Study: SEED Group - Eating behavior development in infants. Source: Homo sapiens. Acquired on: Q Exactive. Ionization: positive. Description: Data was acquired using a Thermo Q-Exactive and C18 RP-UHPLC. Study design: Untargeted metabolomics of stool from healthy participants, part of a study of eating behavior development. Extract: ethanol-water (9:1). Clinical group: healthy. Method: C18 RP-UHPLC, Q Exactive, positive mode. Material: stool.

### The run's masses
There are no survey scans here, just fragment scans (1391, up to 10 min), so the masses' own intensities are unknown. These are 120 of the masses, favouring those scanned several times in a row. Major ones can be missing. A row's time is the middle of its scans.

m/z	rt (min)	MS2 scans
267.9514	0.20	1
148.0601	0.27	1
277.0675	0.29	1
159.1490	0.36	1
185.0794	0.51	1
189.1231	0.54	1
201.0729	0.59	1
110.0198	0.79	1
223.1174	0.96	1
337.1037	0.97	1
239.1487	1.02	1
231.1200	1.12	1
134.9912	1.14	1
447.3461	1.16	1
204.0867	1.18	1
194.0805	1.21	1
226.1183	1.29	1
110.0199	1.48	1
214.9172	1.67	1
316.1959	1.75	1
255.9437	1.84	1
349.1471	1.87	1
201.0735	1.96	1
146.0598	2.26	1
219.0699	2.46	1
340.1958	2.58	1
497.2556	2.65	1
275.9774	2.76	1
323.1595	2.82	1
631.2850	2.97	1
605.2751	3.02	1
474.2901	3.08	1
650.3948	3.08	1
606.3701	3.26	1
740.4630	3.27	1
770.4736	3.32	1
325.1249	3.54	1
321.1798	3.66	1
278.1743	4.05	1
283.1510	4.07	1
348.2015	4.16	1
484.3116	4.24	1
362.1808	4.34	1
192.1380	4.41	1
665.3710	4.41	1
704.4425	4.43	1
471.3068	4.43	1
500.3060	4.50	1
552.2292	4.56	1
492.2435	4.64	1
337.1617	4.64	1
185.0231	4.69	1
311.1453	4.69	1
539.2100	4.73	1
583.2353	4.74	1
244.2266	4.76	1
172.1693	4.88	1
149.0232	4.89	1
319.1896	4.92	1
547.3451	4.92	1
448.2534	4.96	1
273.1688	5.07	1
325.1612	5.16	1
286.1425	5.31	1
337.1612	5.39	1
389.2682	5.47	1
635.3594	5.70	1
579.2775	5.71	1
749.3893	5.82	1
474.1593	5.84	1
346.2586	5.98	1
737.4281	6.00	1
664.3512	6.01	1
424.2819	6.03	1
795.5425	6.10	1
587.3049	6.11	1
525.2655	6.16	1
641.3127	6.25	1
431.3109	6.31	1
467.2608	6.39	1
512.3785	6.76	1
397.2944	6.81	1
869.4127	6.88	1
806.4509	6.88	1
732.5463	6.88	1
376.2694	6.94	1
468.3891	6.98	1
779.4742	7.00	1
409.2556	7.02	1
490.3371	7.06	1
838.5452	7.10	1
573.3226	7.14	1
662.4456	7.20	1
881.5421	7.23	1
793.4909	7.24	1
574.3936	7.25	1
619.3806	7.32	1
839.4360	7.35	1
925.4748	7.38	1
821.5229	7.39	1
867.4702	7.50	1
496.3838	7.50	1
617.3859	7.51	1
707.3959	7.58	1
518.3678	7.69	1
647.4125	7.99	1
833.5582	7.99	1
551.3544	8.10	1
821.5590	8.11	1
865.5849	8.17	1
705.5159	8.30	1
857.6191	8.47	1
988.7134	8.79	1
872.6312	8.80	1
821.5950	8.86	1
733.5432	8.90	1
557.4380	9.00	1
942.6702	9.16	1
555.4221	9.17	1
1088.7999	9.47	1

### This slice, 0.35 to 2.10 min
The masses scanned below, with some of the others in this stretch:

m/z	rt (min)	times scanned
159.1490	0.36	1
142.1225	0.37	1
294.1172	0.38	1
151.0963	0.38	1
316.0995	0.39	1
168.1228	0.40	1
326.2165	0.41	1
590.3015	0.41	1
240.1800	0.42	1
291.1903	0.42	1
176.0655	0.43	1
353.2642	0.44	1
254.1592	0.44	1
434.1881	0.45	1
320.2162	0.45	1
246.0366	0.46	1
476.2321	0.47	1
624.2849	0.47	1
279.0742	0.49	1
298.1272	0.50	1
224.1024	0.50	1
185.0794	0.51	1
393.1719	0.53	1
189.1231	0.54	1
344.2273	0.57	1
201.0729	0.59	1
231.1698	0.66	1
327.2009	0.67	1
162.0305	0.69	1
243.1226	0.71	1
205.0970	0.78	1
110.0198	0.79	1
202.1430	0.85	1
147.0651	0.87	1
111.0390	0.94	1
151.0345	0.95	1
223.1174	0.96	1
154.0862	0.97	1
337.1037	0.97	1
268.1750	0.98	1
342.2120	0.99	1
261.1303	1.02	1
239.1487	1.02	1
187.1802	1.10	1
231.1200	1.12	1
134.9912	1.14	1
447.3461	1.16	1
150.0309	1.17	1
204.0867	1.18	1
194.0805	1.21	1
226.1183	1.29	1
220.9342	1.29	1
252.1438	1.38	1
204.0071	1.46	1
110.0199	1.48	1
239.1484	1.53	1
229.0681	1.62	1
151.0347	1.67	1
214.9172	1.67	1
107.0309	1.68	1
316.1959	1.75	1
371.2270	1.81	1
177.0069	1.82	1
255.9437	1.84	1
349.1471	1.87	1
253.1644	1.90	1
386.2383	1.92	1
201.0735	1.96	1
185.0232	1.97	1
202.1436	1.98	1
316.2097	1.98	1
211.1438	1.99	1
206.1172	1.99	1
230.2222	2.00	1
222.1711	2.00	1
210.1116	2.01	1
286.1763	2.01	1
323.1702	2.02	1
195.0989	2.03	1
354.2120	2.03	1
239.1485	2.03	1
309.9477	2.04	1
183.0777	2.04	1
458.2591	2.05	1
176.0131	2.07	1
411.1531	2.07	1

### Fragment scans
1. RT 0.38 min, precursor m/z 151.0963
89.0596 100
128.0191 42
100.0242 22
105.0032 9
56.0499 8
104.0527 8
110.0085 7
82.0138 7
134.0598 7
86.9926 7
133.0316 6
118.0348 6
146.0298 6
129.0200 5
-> Likely Triethylene glycol, OCCOCCOCCO (C6H14O4, [M+H]+). Confidence 0.78.
Peak formulas, by exact mass:
89.0596 C4H9O2+ (*CCOCCO)
Possible structures for C6H14O4 [M+H]+ (probability):
Triethylene glycol, OCCOCCOCCO: 78%
other: 22%

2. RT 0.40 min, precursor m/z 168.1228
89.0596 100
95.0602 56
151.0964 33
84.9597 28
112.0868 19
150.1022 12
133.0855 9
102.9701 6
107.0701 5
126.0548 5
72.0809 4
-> Comes out with scan 1, and together they fit one molecule, C6H14O4, as [M+H]+ there and [M+NH4]+ here. [M+NH4]+ of C6H14O4; best candidate, uncertain: Triethylene glycol, OCCOCCOCCO. Confidence 0.67. Class: Organooxygen compounds.
Peak formulas, by exact mass:
89.0596 C4H9O2+
107.0701 C4H11O3+ loss of C2H7NO
151.0964 C6H15O4+ loss of NH3
Possible structures for C6H14O4 [M+NH4]+ (probability):
Triethylene glycol, OCCOCCOCCO: 67%
1-[1-(1-hydroxyethoxy)ethoxy]ethanol, CC(O)OC(C)OC(C)O: 4%
other: 29%

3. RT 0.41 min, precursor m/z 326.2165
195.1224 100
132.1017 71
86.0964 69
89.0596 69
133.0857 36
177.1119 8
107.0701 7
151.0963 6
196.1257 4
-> Best ion formula, uncertain: C14H32NO7+. Another ion of the same compound would help confirm this. Confidence 0.88.
Peak formulas, by exact mass:
86.0964 C5H12N+
89.0596 C4H9O2+
107.0701 C4H11O3+
132.1017 C6H14NO2+ loss of C8H18O5
151.0963 C6H15O4+ loss of C8H17NO3
177.1119 C8H17O4+ loss of C6H15NO3
195.1224 C8H19O5+ loss of C6H13NO2

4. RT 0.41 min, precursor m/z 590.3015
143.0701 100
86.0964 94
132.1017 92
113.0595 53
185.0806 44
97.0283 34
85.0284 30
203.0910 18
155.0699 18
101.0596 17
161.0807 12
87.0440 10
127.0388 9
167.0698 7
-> Tentative formulas, best first: C24H48NO15+, score 0.61. Under C24H48NO15+: peaks explained: 203.0910 C9H15O5+, 185.0806 C9H13O4+, 167.0698 C9H11O3+, 161.0807 C7H13O4+, 155.0699 C8H11O3+, 143.0701 C7H11O3+, 127.0388 C6H7O3+, 113.0595 C6H9O2+, 101.0596 C5H9O2+, 97.0283 C5H5O2+, 87.0440 C4H7O2+, 85.0284 C4H5O2+. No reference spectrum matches.

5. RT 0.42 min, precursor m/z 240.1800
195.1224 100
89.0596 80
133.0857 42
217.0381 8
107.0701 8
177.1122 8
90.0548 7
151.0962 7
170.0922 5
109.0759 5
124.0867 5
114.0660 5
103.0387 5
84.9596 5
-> Likely 3,6,9,12-Tetraoxatetradecan-1-ol, CCOCCOCCOCCOCCO (C10H22O5, [M+NH4]+). Confidence 0.70. Class: Organooxygen compounds.
Peak formulas, by exact mass:
89.0596 C4H9O2+
103.0387 C4H7O3+
107.0701 C4H11O3+ (*OCCOCCO)
151.0962 C6H15O4+ (*OCCOCCOCCO)
177.1122 C8H17O4+
195.1224 C8H19O5+ loss of C2H7N
Possible structures for C10H22O5 [M+NH4]+ (probability):
3,6,9,12-Tetraoxatetradecan-1-ol, CCOCCOCCOCCOCCO: 70%
other: 30%

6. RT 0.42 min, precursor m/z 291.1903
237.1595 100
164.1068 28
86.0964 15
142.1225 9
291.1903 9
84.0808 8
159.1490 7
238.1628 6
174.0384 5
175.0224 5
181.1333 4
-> Best ion formula, uncertain: C13H27N2O5+. Confidence 0.51.
Peak formulas, by exact mass:
84.0808 C5H10N+
86.0964 C5H12N+
142.1225 C8H16NO+ loss of C5H11NO4
159.1490 C8H19N2O+ loss of C5H8O4
164.1068 C10H14NO+
181.1333 C10H17N2O+
237.1595 C13H21N2O2+ loss of 3 H2O
291.1903 C13H27N2O5+ (precursor)
Possible structures for C13H26N2O5 [M+H]+ (probability):
CCC(=O)NCCCCCNCC(=O)C(O)C(O)CO (in silico): 13%
other: 87%

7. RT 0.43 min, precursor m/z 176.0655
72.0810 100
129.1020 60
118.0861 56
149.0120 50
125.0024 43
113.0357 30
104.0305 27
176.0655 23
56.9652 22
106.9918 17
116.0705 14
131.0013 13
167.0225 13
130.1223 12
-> Best ion formula, uncertain: C5H10N3O4+. Possibly formed in the source. Much of the strong signal is not assigned to this ion.

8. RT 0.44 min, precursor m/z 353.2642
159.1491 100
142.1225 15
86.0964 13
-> Fragments with one fitting formula: 159.1491 C8H19N2O+, 142.1225 C8H16NO+, 86.0964 C5H12N+. Tentative formulas, best first: C16H37N2O6+, score 0.22. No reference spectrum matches.

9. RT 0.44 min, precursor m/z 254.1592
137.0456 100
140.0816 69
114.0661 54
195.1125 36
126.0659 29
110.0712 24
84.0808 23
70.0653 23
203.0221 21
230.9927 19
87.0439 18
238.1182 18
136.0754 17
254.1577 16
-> Ion formula C10H24NO6+; adduct and structure open. A better scan would help confirm this.

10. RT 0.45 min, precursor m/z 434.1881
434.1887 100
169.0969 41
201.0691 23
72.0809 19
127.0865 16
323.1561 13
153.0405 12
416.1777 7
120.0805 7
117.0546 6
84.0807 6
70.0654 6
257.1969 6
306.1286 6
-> Ion C17H32N5O4S2+, likely [M+H]+ of C17H31N5O4S2; structure open. Confidence 0.84. Class: Carboxylic acids and derivatives.
Peak formulas, by exact mass:
70.0654 C4H8N+
72.0809 C4H10N+
84.0807 C5H10N+
117.0546 C5H9O3+
120.0805 C8H10N+
127.0865 C6H11N2O+
169.0969 C8H13N2O2+
257.1969 C12H25N4O2+ loss of C5H7NO2S2
323.1561 C12H27N4O2S2+ loss of C5H5NO2
416.1777 C17H30N5O3S2+ loss of H2O
434.1887 C17H32N5O4S2+ (precursor)

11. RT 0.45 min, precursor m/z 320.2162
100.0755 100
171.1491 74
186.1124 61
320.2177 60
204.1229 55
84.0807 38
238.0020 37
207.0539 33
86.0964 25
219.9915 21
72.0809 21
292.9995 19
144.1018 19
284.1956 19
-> Ion C14H30N3O5+, likely [M+H]+ of C14H29N3O5; structure open. Confidence 0.82.
Peak formulas, by exact mass:
72.0809 C4H10N+
84.0807 C5H10N+
86.0964 C5H12N+
100.0755 C5H10NO+
144.1018 C7H14NO2+ loss of C7H16N2O3
171.1491 C9H19N2O+ loss of C5H11NO4
186.1124 C9H16NO3+ loss of C5H14N2O2
204.1229 C9H18NO4+ loss of C5H12N2O
284.1956 C14H26N3O3+ loss of 2 H2O
320.2177 C14H30N3O5+ (precursor)

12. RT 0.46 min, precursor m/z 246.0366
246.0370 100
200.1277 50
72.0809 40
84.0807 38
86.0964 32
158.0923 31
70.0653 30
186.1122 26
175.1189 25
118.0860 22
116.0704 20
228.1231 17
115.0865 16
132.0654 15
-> Ion formula C10H9NNaO5+; adduct and structure open. Another ion of the same compound would help confirm this. Much of the strong signal is not assigned to this ion.

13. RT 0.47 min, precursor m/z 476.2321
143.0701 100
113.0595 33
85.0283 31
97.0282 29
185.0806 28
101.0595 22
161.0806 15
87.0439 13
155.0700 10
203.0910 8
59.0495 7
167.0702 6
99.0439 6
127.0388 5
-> Ion C18H38NO13+, likely [M+NH4]+ of C18H34O13; structure open. Confidence 0.87.
Peak formulas, by exact mass:
59.0495 C3H7O+
85.0283 C4H5O2+
87.0439 C4H7O2+
97.0282 C5H5O2+
99.0439 C5H7O2+
101.0595 C5H9O2+
113.0595 C6H9O2+
127.0388 C6H7O3+
143.0701 C7H11O3+
155.0700 C8H11O3+
161.0806 C7H13O4+
167.0702 C9H11O3+
185.0806 C9H13O4+
203.0910 C9H15O5+

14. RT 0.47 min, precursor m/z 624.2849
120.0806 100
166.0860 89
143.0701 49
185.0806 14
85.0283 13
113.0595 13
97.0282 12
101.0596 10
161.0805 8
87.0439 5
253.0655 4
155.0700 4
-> Tentative formulas, best first: C27H46NO15+, score 0.83. Top candidate: [M+NH4]+ of C27H42O15. Under C27H46NO15+: assigned ions: 185.0806 C9H13O4+, 166.0860 C9H12NO2+, 161.0805 C7H13O4+, 155.0700 C8H11O3+, 143.0701 C7H11O3+, 113.0595 C6H9O2+, 101.0596 C5H9O2+, 97.0282 C5H5O2+, 87.0439 C4H7O2+, 85.0283 C4H5O2+. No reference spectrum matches.

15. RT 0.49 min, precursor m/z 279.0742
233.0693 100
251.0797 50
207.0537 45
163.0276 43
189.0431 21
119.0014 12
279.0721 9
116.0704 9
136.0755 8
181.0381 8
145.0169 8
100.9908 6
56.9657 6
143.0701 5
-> Mass differences fit CO to 251.0797, CH2O2 to 233.0693. Fragments with one fitting formula: 136.0755 C8H10NO+, 116.0704 C5H10NO2+. No confident formula. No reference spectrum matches.

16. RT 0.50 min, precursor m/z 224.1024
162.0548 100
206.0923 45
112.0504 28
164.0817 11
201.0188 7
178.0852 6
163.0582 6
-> Ion formula C10H14N3O3+; adduct and structure open. Confidence 0.99.
Peak formulas, by exact mass:
112.0504 C4H6N3O+ loss of C6H8O2
162.0548 C9H8NO2+ loss of CH6N2O
164.0817 C8H10N3O+ loss of C2H4O2
206.0923 C10H12N3O2+ loss of H2O

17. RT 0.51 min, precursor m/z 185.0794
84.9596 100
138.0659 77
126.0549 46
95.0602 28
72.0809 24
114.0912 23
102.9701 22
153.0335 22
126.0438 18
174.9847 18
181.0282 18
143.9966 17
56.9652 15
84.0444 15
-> Fragments with one fitting formula: 138.0659 C6H8N3O+, 126.0549 C6H8NO2+, 95.0602 C5H7N2+. No confident formula. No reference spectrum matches.

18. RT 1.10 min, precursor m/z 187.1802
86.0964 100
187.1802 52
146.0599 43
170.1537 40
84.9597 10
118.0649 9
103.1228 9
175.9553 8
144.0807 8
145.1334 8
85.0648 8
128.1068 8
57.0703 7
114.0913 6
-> Ion C10H23N2O+, likely [M+H]+ of C10H22N2O; structure open. Confidence 0.85.
Peak formulas, by exact mass:
57.0703 C4H9+ loss of C6H14N2O
85.0648 C5H9O+ loss of C5H14N2
86.0964 C5H12N+ loss of C5H11NO
103.1228 C5H15N2+ loss of C5H8O
114.0913 C6H12NO+ loss of C4H11N
128.1068 C7H14NO+ loss of C3H9N
145.1334 C7H17N2O+ loss of C3H6
170.1537 C10H20NO+ loss of NH3
187.1802 C10H23N2O+ (precursor)

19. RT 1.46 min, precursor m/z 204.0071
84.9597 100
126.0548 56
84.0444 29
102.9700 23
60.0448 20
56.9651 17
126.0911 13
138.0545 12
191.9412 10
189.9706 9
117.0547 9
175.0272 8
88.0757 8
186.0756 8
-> Fragments with one fitting formula: 84.0444 C4H6NO+, 60.0448 C2H6NO+. No confident formula. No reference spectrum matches.

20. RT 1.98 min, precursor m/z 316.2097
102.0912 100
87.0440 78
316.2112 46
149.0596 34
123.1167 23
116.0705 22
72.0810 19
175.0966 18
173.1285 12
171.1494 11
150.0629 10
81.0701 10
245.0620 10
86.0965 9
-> Ion C16H30NO5+, likely [M+H]+ of C16H29NO5; structure open. Confidence 0.71.
Peak formulas, by exact mass:
72.0810 C4H10N+
81.0701 C6H9+
86.0965 C5H12N+
87.0440 C4H7O2+
102.0912 C5H12NO+
116.0705 C5H10NO2+
123.1167 C9H15+ loss of C7H15NO5
149.0596 C9H9O2+
175.0966 C8H15O4+ loss of C8H15NO
316.2112 C16H30NO5+ (precursor)
Possible structures for C16H29NO5 [M+H]+ (probability):
COC(=O)CCC(=O)OCCN1C(C)(C)CC(O)CC1(C)C: 22%
CC1(C)CC(OC(=O)CCCC(=O)O)CC(C)(C)N1CCO (in silico): 9%
C=C(CC(=O)OC)OOCCN1C(C)(C)CC(O)CC1(C)C: 6%
other: 63%

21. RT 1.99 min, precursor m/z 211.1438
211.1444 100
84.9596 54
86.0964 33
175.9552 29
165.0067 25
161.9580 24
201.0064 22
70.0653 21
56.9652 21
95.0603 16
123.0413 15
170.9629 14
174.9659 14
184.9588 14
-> Ion formula C11H19N2O2+; adduct and structure open.

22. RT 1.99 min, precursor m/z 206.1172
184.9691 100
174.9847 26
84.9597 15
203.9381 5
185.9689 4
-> Best ion formula, uncertain: C12H16NO2+. Another ion of the same compound would help confirm this. Much of the strong signal is not assigned to this ion.

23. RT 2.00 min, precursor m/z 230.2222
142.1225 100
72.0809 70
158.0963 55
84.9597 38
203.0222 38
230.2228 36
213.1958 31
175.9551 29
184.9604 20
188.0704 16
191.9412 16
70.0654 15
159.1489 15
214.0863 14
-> Ion C12H28N3O+, likely [M+H]+ of C12H27N3O; structure open.

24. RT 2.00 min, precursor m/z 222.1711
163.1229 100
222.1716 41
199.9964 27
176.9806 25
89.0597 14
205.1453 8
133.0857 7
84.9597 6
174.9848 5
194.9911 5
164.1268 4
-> Best ion formula, uncertain: C11H20N5+. Confidence 0.56.
Peak formulas, by exact mass:
163.1229 C10H15N2+ loss of CH5N3
205.1453 C11H17N4+ loss of NH3
222.1716 C11H20N5+ (precursor)

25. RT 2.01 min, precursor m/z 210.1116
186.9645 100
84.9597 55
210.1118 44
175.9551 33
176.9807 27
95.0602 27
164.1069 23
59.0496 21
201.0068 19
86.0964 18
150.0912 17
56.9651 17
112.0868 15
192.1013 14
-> Ion formula C11H16NO3+; adduct and structure open. A better scan would help confirm this. Much of the strong signal is not assigned to this ion.

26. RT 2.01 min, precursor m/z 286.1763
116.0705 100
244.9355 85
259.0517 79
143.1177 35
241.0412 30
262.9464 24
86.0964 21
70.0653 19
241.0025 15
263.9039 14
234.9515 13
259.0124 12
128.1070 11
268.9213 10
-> Ion C13H24N3O4+, likely [M+H]+ of C13H23N3O4; structure open. Much of the strong signal is not assigned to this ion.

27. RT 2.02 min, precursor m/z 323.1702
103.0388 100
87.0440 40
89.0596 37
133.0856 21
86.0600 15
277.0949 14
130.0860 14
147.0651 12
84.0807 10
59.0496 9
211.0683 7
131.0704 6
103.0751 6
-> Fragments with one fitting formula: 147.0651 C6H11O4+, 131.0704 C6H11O3+, 130.0860 C6H12NO2+, 103.0751 C5H11O2+, 103.0388 C4H7O3+, 89.0596 C4H9O2+, 87.0440 C4H7O2+, 86.0600 C4H8NO+, 84.0807 C5H10N+, 59.0496 C3H7O+. No confident formula. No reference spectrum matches.

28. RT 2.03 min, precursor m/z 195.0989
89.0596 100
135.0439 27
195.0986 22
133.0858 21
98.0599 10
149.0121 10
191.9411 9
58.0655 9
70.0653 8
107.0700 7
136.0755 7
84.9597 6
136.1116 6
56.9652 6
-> Fragments with one fitting formula: 136.0755 C8H10NO+, 107.0700 C4H11O3+, 89.0596 C4H9O2+, 70.0653 C4H8N+, 58.0655 C3H8N+. No confident formula. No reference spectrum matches.

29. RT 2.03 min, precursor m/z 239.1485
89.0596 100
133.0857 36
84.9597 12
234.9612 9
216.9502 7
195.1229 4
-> Likely pentaethylene glycol, OCCOCCOCCOCCOCCO (C10H22O6, [M+H]+). Confidence 0.87. Class: Organooxygen compounds.
Peak formulas, by exact mass:
89.0596 C4H9O2+ (*CCOCCO)
195.1229 C8H19O5+ loss of C2H4O
Possible structures for C10H22O6 [M+H]+ (probability):
pentaethylene glycol, OCCOCCOCCOCCOCCO: 87%
other: 13%

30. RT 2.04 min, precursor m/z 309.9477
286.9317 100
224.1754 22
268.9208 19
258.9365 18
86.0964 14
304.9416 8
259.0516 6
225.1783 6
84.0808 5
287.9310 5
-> Likely inorganic or metal-containing ion. Confidence 0.80.

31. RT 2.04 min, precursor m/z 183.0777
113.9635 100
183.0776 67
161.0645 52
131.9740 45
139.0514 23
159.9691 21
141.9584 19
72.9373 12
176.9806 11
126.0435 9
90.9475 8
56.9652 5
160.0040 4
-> Best ion formula, uncertain: C6H16O4P+. This spectrum alone may not be enough to confirm it. Much of the strong signal is not assigned to this ion.

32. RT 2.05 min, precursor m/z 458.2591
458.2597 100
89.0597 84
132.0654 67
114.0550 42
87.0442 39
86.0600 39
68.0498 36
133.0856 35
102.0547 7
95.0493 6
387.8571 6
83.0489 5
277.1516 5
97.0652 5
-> Ion C19H40NO11+, likely [M+H]+ of C19H39NO11; structure open. Confidence 0.77. Class: Carboxylic acids and derivatives.
Peak formulas, by exact mass:
68.0498 C4H6N+
83.0489 C5H7O+
86.0600 C4H8NO+
87.0442 C4H7O2+
89.0597 C4H9O2+
95.0493 C6H7O+
97.0652 C6H9O+
102.0547 C4H8NO2+
114.0550 C5H8NO2+
132.0654 C5H10NO3+
458.2597 C19H40NO11+ (precursor)

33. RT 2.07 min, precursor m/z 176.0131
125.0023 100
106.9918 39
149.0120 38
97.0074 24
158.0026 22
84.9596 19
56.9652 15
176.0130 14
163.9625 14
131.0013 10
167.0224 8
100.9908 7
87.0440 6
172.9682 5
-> Reads as calcium adduct ion (CaC6H6N3O+). Confidence 0.83.

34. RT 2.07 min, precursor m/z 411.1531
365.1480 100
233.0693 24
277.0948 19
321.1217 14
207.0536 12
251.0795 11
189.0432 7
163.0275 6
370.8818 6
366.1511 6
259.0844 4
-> Mass differences fit CH2O2 to 365.1480. Tentative formulas, best first: C18H29NaO7P+, score 0.56. Top candidate: [M+Na]+ of C18H29O7P. Under C18H29NaO7P+: peaks explained: 365.1480 C17H27NaO5P+, 321.1217 C15H23NaO4P+, 277.0948 C13H19NaO3P+, 251.0795 C11H17NaO3P+. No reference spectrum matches.

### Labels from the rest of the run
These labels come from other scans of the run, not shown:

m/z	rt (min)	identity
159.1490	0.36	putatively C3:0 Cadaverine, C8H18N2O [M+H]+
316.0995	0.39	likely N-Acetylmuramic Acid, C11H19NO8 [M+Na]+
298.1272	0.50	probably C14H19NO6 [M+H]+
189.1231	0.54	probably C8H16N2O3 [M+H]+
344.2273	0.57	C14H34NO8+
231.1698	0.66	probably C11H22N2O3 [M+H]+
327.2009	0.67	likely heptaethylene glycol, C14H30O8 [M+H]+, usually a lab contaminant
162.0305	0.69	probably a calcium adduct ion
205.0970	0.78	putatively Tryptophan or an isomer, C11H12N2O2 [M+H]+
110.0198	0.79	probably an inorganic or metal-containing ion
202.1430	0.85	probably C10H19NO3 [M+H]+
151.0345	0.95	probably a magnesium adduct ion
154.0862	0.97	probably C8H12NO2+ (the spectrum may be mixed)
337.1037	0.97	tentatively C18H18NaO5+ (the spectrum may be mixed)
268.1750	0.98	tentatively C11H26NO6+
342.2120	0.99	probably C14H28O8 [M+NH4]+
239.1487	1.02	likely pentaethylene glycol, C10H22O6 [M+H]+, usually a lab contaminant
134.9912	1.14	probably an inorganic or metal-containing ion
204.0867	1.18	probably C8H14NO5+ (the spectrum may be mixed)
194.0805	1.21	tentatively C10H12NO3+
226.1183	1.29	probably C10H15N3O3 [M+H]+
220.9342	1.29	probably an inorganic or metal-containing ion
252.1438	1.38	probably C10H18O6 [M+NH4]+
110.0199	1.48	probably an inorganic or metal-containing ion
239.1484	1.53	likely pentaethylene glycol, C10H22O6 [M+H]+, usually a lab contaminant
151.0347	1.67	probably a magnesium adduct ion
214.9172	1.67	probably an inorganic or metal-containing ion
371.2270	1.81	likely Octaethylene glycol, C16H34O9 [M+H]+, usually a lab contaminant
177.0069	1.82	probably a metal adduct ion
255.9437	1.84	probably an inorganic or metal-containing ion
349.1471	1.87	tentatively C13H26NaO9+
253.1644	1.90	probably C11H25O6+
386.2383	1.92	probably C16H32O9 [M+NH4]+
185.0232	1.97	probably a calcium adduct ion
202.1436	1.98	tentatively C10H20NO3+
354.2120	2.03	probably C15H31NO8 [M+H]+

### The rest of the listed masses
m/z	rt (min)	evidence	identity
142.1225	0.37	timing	probably [M+H-NH3]+ of the molecule that gives 159.1490 (putatively C3:0 Cadaverine)
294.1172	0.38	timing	probably [M+H]+ of the molecule that gives 316.0995 (likely N-Acetylmuramic Acid)
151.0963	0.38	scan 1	likely Triethylene glycol, C6H14O4 [M+H]+, usually a lab contaminant
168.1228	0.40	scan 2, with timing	probably [M+NH4]+ of the molecule that gives 151.0963 (likely Triethylene glycol), usually a lab contaminant
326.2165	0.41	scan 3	tentatively C14H32NO7+
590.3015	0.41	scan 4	unknown
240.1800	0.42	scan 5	likely 3,6,9,12-Tetraoxatetradecan-1-ol, C10H22O5 [M+NH4]+, usually a lab contaminant
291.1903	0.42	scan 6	tentatively C13H27N2O5+
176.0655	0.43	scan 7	tentatively C5H10N3O4+ (the spectrum may be mixed)
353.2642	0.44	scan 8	unknown
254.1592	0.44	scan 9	probably C10H24NO6+
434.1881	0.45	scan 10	probably C17H31N5O4S2 [M+H]+
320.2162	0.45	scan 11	probably C14H29N3O5 [M+H]+
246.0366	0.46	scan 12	probably C10H9NNaO5+ (the spectrum may be mixed)
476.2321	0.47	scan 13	probably C18H34O13 [M+NH4]+
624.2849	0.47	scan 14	unknown
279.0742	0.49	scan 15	unknown
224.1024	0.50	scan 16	C10H14N3O3+
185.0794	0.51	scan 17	unknown
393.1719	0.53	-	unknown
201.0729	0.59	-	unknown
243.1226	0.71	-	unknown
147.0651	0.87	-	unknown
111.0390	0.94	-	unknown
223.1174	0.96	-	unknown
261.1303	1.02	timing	probably [M+Na]+ of the molecule that gives 239.1487 (likely pentaethylene glycol), usually a lab contaminant
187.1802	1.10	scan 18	probably C10H22N2O [M+H]+
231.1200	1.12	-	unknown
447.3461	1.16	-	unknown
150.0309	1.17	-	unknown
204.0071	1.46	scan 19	unknown
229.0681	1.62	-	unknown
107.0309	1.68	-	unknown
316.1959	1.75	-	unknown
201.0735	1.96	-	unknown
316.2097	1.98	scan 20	probably C16H29NO5 [M+H]+
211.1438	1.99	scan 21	probably C11H19N2O2+
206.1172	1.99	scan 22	tentatively C12H16NO2+ (the spectrum may be mixed)
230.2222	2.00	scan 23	probably C12H27N3O [M+H]+
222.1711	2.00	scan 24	tentatively C11H20N5+
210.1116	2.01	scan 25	probably C11H16NO3+ (the spectrum may be mixed)
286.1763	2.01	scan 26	probably C13H23N3O4 [M+H]+ (the spectrum may be mixed)
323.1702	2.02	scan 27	unknown
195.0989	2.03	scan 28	unknown
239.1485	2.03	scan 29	likely pentaethylene glycol, C10H22O6 [M+H]+, usually a lab contaminant
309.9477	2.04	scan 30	probably an inorganic or metal-containing ion
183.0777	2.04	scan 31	tentatively C6H16O4P+ (the spectrum may be mixed)
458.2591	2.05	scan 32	probably C19H39NO11 [M+H]+
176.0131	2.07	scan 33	probably a calcium adduct ion
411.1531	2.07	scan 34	unknown

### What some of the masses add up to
- At 0.36 min, 2 masses probably come from one molecule, putatively C3:0 Cadaverine (C8H18N2O): 159.1490 [M+H]+ and 142.1225 [M+H-NH3]+.
- At 0.38 min, 2 masses probably come from one molecule, likely Triethylene glycol (C6H14O4), usually a lab contaminant: 151.0963 [M+H]+ and 168.1228 [M+NH4]+.
- At 0.39 min, 2 masses probably come from one molecule, likely N-Acetylmuramic Acid (C11H19NO8): 316.0995 [M+Na]+ and 294.1172 [M+H]+.
- At 1.02 min, 2 masses probably come from one molecule, likely pentaethylene glycol (C10H22O6), usually a lab contaminant: 239.1487 [M+H]+ and 261.1303 [M+Na]+.